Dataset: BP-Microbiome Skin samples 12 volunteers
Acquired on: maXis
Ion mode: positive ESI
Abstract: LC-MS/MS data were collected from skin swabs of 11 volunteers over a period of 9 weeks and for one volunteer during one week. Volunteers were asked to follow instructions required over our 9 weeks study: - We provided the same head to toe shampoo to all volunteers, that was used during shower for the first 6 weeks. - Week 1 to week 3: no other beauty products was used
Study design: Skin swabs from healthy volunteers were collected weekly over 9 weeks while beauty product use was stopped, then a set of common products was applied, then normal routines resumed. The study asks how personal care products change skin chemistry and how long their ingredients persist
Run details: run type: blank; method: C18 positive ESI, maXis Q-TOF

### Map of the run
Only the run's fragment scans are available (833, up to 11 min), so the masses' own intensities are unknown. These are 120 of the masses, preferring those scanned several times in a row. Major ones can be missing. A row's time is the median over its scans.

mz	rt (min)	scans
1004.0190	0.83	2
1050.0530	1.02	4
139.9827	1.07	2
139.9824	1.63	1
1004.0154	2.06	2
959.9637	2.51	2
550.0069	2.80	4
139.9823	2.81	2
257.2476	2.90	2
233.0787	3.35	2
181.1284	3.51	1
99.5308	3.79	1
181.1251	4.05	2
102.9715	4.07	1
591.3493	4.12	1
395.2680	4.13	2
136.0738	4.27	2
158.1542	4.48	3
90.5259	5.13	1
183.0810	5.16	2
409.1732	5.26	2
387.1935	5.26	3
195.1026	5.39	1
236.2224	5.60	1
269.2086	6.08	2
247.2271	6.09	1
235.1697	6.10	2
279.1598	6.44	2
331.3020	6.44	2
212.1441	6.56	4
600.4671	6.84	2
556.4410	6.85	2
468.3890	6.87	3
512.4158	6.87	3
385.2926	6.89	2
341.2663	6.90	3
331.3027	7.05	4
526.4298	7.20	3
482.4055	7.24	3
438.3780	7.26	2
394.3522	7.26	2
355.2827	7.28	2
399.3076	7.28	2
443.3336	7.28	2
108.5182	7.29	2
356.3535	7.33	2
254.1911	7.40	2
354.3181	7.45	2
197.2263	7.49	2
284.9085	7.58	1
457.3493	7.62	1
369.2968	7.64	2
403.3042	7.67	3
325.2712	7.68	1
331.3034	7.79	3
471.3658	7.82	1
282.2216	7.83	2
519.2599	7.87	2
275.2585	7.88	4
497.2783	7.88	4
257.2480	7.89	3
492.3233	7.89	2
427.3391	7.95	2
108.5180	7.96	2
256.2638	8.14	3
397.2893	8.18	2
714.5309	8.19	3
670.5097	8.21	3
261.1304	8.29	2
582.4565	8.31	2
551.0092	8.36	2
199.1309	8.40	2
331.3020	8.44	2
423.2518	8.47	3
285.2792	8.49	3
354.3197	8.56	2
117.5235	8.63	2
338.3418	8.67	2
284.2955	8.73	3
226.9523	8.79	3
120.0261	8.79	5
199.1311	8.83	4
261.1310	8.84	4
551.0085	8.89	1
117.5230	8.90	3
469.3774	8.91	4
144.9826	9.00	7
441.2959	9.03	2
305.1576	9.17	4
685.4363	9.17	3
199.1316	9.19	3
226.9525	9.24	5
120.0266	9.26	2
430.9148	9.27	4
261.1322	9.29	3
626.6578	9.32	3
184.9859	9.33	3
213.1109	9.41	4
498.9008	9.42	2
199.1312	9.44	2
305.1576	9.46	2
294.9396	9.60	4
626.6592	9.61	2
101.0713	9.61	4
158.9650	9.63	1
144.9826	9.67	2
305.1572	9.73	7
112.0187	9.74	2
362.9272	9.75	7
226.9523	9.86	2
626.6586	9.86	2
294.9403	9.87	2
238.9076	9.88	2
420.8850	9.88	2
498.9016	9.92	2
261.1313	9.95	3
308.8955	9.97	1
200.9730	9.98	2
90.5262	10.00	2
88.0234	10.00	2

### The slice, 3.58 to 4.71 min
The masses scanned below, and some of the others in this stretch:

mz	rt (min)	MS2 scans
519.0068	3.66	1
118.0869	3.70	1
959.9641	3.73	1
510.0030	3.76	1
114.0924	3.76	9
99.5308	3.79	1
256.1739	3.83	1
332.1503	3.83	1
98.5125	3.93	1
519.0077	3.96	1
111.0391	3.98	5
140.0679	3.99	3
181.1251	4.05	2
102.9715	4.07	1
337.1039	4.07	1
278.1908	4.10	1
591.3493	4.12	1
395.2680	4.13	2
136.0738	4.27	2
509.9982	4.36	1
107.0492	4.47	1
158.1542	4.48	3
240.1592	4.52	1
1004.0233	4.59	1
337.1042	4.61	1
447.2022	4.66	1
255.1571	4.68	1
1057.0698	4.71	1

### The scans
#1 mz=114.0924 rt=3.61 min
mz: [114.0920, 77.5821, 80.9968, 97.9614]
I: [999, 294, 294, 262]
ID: Best ion formula, uncertain: C6H12NO+. Another ion of the same compound would help confirm this.

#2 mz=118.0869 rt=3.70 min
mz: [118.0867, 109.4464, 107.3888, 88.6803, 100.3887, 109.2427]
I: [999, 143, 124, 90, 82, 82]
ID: Best ion formula, uncertain: C5H12NO2+. This scan alone may not settle the call.

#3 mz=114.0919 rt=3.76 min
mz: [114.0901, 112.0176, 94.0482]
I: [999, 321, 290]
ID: Best ion formula, uncertain: C6H12NO+. This scan alone may not settle the call.

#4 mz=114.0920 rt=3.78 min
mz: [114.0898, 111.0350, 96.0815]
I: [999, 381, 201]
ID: Best ion formula, uncertain: C6H12NO+. This scan alone may not settle the call.

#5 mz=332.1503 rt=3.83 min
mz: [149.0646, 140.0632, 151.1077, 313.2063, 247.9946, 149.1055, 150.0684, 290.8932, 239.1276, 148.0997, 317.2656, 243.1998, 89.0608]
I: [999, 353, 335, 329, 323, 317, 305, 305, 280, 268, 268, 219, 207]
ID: Best ion formula, uncertain: C18H22NO5+. This scan alone may not settle the call. Much of the strong signal is not assigned to this ion.

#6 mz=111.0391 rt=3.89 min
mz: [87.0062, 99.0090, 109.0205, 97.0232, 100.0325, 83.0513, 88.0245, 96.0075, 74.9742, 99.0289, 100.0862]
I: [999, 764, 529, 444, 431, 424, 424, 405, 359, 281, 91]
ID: No confident match or formula.

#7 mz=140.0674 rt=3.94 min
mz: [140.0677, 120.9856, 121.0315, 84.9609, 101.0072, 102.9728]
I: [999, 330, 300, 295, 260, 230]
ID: Best ion formula, uncertain: C5H11NNaO2+. Another ion of the same compound would help confirm this.

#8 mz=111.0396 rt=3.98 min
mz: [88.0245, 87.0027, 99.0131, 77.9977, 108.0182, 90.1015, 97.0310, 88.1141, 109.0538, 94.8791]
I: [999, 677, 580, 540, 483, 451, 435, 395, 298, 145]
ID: No annotation.

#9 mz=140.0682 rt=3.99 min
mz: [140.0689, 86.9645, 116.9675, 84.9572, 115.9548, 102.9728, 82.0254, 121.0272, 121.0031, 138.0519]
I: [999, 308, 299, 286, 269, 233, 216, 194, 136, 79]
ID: Ion formula C5H11NNaO2+; adduct and structure open. Another ion of the same compound would help confirm this. Much of the strong signal is not assigned to this ion.

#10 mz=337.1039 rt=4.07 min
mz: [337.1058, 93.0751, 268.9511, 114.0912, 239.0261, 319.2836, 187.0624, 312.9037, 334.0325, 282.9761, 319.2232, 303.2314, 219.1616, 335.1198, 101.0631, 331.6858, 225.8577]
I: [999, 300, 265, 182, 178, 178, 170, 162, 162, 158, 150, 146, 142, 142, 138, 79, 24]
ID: Best ion formula, uncertain: C18H18NaO5+. Another ion of the same compound would help confirm this. Much of the strong signal is not assigned to this ion.

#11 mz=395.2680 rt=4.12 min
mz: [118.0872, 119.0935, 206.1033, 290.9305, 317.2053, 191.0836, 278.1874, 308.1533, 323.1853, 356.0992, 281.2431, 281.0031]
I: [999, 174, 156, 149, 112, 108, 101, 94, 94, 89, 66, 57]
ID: Ranked ion formulas (unconfirmed): C25H35N2O2+ 0.28.

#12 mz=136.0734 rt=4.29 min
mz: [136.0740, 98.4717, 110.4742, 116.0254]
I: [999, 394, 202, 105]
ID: Best ion formula, uncertain: C6H11NNaO+. Another ion of the same compound would help confirm this.

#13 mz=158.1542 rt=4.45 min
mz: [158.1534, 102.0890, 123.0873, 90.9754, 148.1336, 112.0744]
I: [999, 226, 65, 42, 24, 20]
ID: Best ion formula, uncertain: C9H20NO+.

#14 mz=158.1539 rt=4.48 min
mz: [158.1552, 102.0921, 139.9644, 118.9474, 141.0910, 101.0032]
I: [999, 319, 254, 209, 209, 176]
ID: C9H20NO+; most likely C9H19NO as [M+H]+. No structure assigned.

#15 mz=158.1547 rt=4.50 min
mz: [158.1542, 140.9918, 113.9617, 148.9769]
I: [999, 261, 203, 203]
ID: Best ion formula, uncertain: C9H20NO+. This scan alone may not settle the call.

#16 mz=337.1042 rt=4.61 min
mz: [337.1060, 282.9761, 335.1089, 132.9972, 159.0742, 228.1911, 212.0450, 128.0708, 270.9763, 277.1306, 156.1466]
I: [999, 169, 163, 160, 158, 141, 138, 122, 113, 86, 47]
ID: Best ion formula, uncertain: C18H18NaO5+. Another ion of the same compound would help confirm this.

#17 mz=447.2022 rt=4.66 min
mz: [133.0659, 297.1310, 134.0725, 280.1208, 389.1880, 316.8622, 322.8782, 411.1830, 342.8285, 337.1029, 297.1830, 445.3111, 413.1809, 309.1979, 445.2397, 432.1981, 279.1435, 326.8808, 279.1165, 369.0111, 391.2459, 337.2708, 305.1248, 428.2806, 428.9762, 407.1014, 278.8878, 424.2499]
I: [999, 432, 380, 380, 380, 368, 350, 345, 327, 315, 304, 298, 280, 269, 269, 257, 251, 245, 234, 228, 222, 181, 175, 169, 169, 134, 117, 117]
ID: Best ion formula, uncertain: C24H31O8+. Much of the strong signal is not assigned to this ion.

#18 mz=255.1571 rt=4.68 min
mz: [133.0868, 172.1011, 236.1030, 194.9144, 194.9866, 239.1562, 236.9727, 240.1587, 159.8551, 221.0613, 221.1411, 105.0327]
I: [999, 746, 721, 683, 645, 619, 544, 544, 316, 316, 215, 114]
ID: Best ion formula, uncertain: C14H23O4+. This scan alone may not settle the call. Much of the strong signal is not assigned to this ion.

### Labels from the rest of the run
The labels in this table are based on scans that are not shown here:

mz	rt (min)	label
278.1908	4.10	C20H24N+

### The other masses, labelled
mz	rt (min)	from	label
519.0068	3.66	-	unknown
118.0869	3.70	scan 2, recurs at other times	tentatively C5H12NO2+ (perhaps background, or a peak's tail)
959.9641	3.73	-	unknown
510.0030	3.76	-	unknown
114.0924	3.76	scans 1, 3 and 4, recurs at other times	tentatively C6H12NO+ (perhaps background, or a peak's tail)
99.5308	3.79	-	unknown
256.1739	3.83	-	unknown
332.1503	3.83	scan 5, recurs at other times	tentatively C18H22NO5+ (the spectrum may be mixed) (perhaps background, or a peak's tail)
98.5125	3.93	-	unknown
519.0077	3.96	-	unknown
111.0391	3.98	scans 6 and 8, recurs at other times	unknown (perhaps background, or a peak's tail)
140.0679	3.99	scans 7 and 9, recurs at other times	tentatively C5H11NNaO2+ (perhaps background, or a peak's tail)
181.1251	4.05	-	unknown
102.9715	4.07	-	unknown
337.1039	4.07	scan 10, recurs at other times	tentatively C18H18NaO5+ (the spectrum may be mixed) (perhaps background, or a peak's tail)
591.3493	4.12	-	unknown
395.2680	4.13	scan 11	unknown
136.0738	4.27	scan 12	tentatively C6H11NNaO+
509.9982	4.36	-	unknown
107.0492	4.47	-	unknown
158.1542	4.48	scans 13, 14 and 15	probably C9H19NO [M+H]+
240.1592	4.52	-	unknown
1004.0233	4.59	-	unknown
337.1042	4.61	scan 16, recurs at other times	tentatively C18H18NaO5+ (perhaps background, or a peak's tail)
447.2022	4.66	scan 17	tentatively C24H31O8+ (the spectrum may be mixed)
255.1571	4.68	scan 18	tentatively C14H23O4+ (the spectrum may be mixed)
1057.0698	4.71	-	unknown